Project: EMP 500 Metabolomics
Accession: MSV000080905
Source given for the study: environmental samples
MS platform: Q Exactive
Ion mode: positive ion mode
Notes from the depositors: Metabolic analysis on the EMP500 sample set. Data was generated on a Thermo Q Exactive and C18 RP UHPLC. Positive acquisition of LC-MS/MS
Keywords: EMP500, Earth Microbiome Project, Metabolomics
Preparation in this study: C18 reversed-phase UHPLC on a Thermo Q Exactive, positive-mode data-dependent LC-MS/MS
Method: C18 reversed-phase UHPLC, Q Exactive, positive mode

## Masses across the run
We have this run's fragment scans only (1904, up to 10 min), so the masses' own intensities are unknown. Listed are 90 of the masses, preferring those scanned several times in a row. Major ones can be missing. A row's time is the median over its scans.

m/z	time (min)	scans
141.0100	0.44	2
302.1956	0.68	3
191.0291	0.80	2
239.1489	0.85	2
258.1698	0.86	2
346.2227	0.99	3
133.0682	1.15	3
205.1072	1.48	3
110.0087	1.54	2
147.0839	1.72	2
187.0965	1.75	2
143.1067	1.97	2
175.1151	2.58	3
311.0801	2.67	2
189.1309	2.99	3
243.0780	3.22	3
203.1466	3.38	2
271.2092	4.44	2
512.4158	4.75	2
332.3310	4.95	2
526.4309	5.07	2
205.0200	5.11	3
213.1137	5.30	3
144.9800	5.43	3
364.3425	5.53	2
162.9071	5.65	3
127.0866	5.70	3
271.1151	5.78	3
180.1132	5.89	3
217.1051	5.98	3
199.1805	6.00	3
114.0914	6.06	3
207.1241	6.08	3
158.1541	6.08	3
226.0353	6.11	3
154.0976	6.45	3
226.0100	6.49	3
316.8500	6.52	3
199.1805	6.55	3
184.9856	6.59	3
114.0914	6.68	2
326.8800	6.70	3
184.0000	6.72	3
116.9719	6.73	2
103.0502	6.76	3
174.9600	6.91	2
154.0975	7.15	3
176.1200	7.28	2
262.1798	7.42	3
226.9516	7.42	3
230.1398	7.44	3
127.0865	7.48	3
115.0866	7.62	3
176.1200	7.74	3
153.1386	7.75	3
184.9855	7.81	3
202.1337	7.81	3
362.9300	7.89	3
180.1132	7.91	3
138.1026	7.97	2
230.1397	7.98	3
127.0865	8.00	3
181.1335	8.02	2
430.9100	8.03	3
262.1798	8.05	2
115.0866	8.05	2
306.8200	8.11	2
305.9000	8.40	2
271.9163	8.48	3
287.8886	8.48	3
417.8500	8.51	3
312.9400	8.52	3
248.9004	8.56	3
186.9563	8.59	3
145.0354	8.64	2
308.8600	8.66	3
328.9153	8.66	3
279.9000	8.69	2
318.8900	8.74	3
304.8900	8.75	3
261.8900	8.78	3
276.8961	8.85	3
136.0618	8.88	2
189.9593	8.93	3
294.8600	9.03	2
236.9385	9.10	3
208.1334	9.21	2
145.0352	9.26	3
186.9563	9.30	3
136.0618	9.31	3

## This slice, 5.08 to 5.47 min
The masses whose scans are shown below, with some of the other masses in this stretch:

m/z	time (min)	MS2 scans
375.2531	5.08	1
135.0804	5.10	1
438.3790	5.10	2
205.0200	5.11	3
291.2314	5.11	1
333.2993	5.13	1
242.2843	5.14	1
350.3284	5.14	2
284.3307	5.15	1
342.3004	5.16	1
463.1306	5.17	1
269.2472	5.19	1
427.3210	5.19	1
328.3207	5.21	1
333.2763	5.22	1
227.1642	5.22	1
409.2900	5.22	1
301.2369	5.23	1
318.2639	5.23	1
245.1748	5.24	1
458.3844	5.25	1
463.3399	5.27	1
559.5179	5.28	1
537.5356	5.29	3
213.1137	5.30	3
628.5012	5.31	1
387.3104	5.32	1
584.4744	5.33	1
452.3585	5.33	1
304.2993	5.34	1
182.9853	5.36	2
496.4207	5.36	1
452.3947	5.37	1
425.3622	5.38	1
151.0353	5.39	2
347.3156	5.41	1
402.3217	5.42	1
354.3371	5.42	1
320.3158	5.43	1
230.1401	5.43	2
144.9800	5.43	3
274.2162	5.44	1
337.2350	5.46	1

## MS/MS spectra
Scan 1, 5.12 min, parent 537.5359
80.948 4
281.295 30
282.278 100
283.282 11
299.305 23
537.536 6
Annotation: [M+H]+ of C34H68N2O2; a weak lead is N-[2-(hexadecanoylamino)ethyl]hexadecanamide, CCCCCCCCCCCCCCCC(=O)NCCNC(=O)CCCCCCCCCCCCCCC or something close to it. Confidence 0.68.
Annotated peaks:
  537.536 C34H69N2O2+ (precursor)
  299.305 C18H39N2O+
  282.278 C18H36NO+
  281.295 C18H37N2+

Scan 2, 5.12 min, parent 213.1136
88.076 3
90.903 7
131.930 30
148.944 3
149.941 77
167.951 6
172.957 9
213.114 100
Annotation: Reads as inorganic or metal-containing ion. Confidence 0.80.

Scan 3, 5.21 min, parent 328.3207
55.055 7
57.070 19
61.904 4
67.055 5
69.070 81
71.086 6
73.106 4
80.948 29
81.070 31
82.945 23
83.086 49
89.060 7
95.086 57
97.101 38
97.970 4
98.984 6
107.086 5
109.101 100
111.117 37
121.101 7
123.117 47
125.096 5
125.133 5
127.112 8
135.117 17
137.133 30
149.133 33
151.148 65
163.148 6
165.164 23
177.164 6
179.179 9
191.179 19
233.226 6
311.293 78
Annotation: Ion C20H42NO2+, likely [M+NH4]+ of C20H38O2; structure open. Confidence 0.95.
Annotated peaks:
  311.293 C20H39O2+ loss of NH3
  233.226 C17H29+
  179.179 C13H23+
  177.164 C13H21+
  165.164 C12H21+
  163.148 C12H19+
  151.148 C11H19+
  149.133 C11H17+
  137.133 C10H17+
  135.117 C10H15+
  127.112 C8H15O+
  125.133 C9H17+
  125.096 C8H13O+
  123.117 C9H15+
  121.101 C9H13+
  111.117 C8H15+
  109.101 C8H13+
  107.086 C8H11+
  97.101 C7H13+
  95.086 C7H11+
  83.086 C6H11+
  81.070 C6H9+
  71.086 C5H11+
  69.070 C5H9+
  67.055 C5H7+
  57.070 C4H9+
  55.055 C4H7+

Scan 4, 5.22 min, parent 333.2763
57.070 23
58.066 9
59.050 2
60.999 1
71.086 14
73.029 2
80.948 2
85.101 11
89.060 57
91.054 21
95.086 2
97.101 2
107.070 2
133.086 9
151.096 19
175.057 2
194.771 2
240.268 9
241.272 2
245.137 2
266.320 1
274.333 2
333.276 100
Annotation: Elutes with scan 3, and the two masses fit one molecule, C20H38O2, as [M+NH4]+ there and [M+Na]+ here. The ion is then C20H38NaO2+.
Annotated peaks:
  333.276 C20H38NaO2+ (precursor)
  91.054 C7H7+
  85.101 C6H13+
  71.086 C5H11+
  57.070 C4H9+

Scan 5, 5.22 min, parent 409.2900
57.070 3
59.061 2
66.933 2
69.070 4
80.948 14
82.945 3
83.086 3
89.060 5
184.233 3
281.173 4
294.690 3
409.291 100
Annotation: Small ions: 89.060 C4H9O2+, 83.086 C6H11+, 69.070 C5H9+, 59.061 C2H7N2+, 57.070 C4H9+. No formula scored well. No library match.

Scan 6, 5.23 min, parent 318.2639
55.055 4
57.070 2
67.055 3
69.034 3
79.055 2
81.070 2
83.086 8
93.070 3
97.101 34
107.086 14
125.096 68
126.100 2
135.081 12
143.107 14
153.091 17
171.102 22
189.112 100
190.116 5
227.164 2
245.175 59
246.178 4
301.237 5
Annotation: [M+NH4]+ of C17H32O4; a weak lead is Dibutyl nonanedioate, CCCCOC(=O)CCCCCCCC(=O)OCCCC or something close to it. Confidence 0.63.
Structure candidates for C17H32O4 [M+NH4]+, most likely first:
  0.49 Dibutyl nonanedioate, CCCCOC(=O)CCCCCCCC(=O)OCCCC
  0.51 other
Annotated peaks:
  301.237 C17H33O4+ loss of NH3
  245.175 C13H25O4+ loss of C4H11N
  189.112 C9H17O4+ loss of C8H19N
  171.102 C9H15O3+
  153.091 C9H13O2+
  143.107 C8H15O2+ loss of C9H21NO2
  135.081 C9H11O+
  125.096 C8H13O+
  107.086 C8H11+
  97.101 C7H13+
  83.086 C6H11+
  55.055 C4H7+

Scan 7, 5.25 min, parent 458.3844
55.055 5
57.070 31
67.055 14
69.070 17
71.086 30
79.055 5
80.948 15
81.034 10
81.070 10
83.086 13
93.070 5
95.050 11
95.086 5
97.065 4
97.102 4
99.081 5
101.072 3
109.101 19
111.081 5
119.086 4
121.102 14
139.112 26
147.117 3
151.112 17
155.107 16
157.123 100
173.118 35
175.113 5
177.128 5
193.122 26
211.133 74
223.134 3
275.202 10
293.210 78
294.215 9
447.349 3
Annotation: Best ion formula, uncertain: C26H52NO5+. A better scan would help confirm this. Confidence 0.72.
Annotated peaks:
  211.133 C12H19O3+
  193.122 C12H17O2+
  177.128 C12H17O+
  173.118 C9H17O3+
  157.123 C9H17O2+
  155.107 C9H15O2+
  151.112 C10H15O+
  139.112 C9H15O+
  121.102 C9H13+
  111.081 C7H11O+
  109.101 C8H13+
  99.081 C6H11O+
  97.102 C7H13+
  95.086 C7H11+
  95.050 C6H7O+
  93.070 C7H9+
  83.086 C6H11+
  81.070 C6H9+
  81.034 C5H5O+
  79.055 C6H7+
  71.086 C5H11+
  69.070 C5H9+
  67.055 C5H7+
  57.070 C4H9+
  55.055 C4H7+

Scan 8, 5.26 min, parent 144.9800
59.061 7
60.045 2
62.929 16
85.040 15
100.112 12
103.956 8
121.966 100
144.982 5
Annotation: Reads as inorganic or metal-containing ion. A better scan would help confirm this. Confidence 0.78.

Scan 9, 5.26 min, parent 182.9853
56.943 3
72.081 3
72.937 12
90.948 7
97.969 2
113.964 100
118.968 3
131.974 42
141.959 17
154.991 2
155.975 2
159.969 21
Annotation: Reads as inorganic or metal-containing ion. Confidence 0.80.

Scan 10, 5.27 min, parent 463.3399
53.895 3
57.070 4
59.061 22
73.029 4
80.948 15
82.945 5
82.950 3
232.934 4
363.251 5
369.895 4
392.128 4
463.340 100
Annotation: Best ion formula, uncertain: C28H47O5+. A better scan would help confirm this.

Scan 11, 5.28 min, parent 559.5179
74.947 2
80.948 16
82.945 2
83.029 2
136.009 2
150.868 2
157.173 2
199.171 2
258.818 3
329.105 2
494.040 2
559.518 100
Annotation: Reads as inorganic or metal-containing ion. A better scan would help confirm this. Confidence 0.78.

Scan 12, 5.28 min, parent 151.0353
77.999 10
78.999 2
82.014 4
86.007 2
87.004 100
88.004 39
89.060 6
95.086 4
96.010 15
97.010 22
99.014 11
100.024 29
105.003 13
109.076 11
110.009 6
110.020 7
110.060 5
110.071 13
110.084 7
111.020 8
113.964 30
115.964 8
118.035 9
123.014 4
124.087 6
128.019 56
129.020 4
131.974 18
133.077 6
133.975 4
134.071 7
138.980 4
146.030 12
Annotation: Probably not a sample metabolite as such: magnesium adduct ion, MgC5H7N2O2+. Confidence 0.64.

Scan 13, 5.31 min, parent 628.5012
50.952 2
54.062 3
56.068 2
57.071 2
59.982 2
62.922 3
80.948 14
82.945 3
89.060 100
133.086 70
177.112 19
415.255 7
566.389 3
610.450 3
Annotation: [M+NH4]+ of C32H66O10; a weak lead is CCCCCCCCCCCCCCOCCOCCOCCOCCOCCOCCOCCOCCOCCO or something close to it. Confidence 0.65.
Annotated peaks:
  415.255 C18H39O10+
  177.112 C8H17O4+
  133.086 C6H13O3+
  89.060 C4H9O2+

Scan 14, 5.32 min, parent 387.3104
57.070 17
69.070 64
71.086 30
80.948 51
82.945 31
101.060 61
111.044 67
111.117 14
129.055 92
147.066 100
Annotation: Ion C22H43O5+, likely [M+H]+ of C22H42O5; structure open. Confidence 0.97. Class: Fatty Acyls.
Annotated peaks:
  147.066 C6H11O4+
  129.055 C6H9O3+
  111.117 C8H15+
  111.044 C6H7O2+
  101.060 C5H9O2+
  71.086 C5H11+
  69.070 C5H9+
  57.070 C4H9+

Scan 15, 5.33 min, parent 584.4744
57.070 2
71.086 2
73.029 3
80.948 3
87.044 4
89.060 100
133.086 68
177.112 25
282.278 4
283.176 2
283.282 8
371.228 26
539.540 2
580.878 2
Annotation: [M+NH4]+ of C30H62O9; a weak lead is CCCCCCCCCCCCCCOCCOCCOCCOCCOCCOCCOCCOCCO or something close to it. Confidence 0.61.
Annotated peaks:
  371.228 C16H35O9+
  177.112 C8H17O4+
  133.086 C6H13O3+
  89.060 C4H9O2+

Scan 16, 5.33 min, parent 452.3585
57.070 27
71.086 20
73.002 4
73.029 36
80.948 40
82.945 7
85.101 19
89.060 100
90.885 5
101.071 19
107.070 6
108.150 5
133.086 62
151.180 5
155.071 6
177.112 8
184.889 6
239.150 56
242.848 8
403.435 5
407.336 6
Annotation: Ion C23H50NO7+, likely [M+NH4]+ of C23H46O7; structure open. Confidence 0.86.
Structure candidates for C23H46O7 [M+NH4]+, most likely first:
  0.09 CCCCCCCCCCCCOCCOCCOCCOCCOCCOC=O (in silico)
  0.07 C=CCCCCCCCCCOCCOCCOCCOCCOCCOCCO
  0.84 other
Annotated peaks:
  407.336 C22H47O6+ loss of CH3NO
  239.150 C10H23O6+
  177.112 C8H17O4+
  155.071 C8H11O3+
  133.086 C6H13O3+
  107.070 C4H11O3+
  89.060 C4H9O2+
  85.101 C6H13+
  73.029 C3H5O2+
  71.086 C5H11+
  57.070 C4H9+

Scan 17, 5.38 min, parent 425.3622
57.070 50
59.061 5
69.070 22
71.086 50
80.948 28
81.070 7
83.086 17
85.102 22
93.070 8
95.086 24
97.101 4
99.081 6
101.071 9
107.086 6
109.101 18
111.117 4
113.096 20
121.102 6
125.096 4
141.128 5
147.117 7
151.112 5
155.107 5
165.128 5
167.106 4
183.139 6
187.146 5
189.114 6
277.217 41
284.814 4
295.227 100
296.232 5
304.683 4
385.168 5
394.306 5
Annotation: Ion C26H49O4+, likely [M+H]+ of C26H48O4; structure open. Confidence 0.83.
Annotated peaks:
  295.227 C18H31O3+ loss of C8H18O
  183.139 C11H19O2+
  167.106 C10H15O2+
  165.128 C11H17O+
  155.107 C9H15O2+
  151.112 C10H15O+
  147.117 C11H15+
  141.128 C9H17O+
  125.096 C8H13O+
  121.102 C9H13+
  113.096 C7H13O+
  111.117 C8H15+
  109.101 C8H13+
  107.086 C8H11+
  99.081 C6H11O+
  97.101 C7H13+
  95.086 C7H11+
  93.070 C7H9+
  85.102 C6H13+
  83.086 C6H11+
  81.070 C6H9+
  71.086 C5H11+
  69.070 C5H9+
  57.070 C4H9+

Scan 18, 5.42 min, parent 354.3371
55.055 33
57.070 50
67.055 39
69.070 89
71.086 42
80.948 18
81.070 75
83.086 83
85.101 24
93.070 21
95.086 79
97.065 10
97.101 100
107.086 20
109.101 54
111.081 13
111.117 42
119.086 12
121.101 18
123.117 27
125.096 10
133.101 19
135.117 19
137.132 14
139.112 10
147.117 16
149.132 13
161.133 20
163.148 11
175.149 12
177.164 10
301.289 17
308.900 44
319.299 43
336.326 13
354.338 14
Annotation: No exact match. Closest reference: FA 22:1 amide ([M+H]+ 338.3417), shifted by +15.9949 (+O). Likely C22H43NO2, observed as [M+H]+. The scaffold is a hypothesis.
Annotated peaks:
  354.338 C22H44NO2+ (precursor)
  319.299 C22H39O+ loss of H2O + NH3
  177.164 C13H21+
  163.148 C12H19+
  149.132 C11H17+
  139.112 C9H15O+
  137.132 C10H17+
  135.117 C10H15+
  125.096 C8H13O+
  123.117 C9H15+
  121.101 C9H13+
  111.117 C8H15+
  111.081 C7H11O+
  109.101 C8H13+
  107.086 C8H11+
  97.101 C7H13+
  97.065 C6H9O+
  95.086 C7H11+
  93.070 C7H9+
  85.101 C6H13+
  83.086 C6H11+
  81.070 C6H9+
  71.086 C5H11+
  69.070 C5H9+
  67.055 C5H7+
  57.070 C4H9+
  55.055 C4H7+

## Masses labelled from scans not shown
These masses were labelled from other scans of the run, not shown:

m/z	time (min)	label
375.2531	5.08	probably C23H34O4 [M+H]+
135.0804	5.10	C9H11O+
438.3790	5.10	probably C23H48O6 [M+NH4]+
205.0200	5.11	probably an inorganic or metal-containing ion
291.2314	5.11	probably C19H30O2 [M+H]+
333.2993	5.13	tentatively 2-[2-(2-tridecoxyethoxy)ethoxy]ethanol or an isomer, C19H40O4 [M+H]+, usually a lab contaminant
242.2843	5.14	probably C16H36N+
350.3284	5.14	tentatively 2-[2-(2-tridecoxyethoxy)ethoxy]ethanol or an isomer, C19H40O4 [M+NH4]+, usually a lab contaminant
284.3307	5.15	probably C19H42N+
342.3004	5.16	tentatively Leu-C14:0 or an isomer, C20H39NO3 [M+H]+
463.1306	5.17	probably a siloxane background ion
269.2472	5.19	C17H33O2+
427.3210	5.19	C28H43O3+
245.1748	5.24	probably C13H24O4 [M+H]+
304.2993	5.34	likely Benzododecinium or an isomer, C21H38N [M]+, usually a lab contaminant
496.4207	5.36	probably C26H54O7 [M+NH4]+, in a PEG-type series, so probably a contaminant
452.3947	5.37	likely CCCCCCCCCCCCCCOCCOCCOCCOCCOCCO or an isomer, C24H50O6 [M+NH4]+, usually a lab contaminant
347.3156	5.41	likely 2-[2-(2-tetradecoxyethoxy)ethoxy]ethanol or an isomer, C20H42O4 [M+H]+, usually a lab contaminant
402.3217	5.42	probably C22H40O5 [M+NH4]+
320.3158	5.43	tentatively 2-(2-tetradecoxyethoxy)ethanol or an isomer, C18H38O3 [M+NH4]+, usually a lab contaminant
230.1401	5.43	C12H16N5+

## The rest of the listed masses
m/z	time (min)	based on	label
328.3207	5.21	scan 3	probably C20H38O2 [M+NH4]+
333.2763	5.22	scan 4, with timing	probably [M+Na]+ of the molecule that gives 328.3207 (C20H38O2)
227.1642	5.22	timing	probably [M+H-H2O]+ of the molecule that gives 245.1748 (C13H24O4)
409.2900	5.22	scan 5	no label
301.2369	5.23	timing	probably [M+H]+ of the molecule that gives 318.2639 (tentatively Dibutyl nonanedioate or an isomer), usually a lab contaminant
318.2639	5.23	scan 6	tentatively Dibutyl nonanedioate or an isomer, C17H32O4 [M+NH4]+, usually a lab contaminant
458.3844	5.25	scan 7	tentatively C26H52NO5+
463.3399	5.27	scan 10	tentatively C28H47O5+
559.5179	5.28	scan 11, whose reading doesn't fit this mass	no label
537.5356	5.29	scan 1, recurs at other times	tentatively N-[2-(hexadecanoylamino)ethyl]hexadecanamide or an isomer, C34H68N2O2 [M+H]+, usually a lab contaminant (perhaps background, or a peak's tail)
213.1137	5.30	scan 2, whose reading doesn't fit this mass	no label
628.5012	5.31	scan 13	tentatively CCCCCCCCCCCCCCOCCOCCOCCOCCOCCOCCOCCOCCOCCO or an isomer, C32H66O10 [M+NH4]+, usually a lab contaminant
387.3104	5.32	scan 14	probably C22H42O5 [M+H]+
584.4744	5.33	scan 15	tentatively CCCCCCCCCCCCCCOCCOCCOCCOCCOCCOCCOCCOCCO or an isomer, C30H62O9 [M+NH4]+, usually a lab contaminant
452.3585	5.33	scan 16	probably C23H46O7 [M+NH4]+
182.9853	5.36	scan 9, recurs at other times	probably an inorganic or metal-containing ion (perhaps background, or a peak's tail)
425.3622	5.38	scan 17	probably C26H48O4 [M+H]+
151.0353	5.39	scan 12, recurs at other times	probably a magnesium adduct ion (perhaps background, or a peak's tail)
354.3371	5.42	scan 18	probably C22H43NO2 [M+H]+
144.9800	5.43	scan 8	probably an inorganic or metal-containing ion
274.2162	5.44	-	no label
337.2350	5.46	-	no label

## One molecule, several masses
- At 5.21 min, 2 masses probably come from one molecule, C20H38O2: 328.3207 [M+NH4]+ and 333.2763 [M+Na]+.
- At 5.23 min, 2 masses probably come from one molecule, tentatively Dibutyl nonanedioate or an isomer (C17H32O4), usually a lab contaminant: 318.2639 [M+NH4]+ and 301.2369 [M+H]+.
- At 5.24 min, 2 masses probably come from one molecule, C13H24O4: 245.1748 [M+H]+ and 227.1642 [M+H-H2O]+.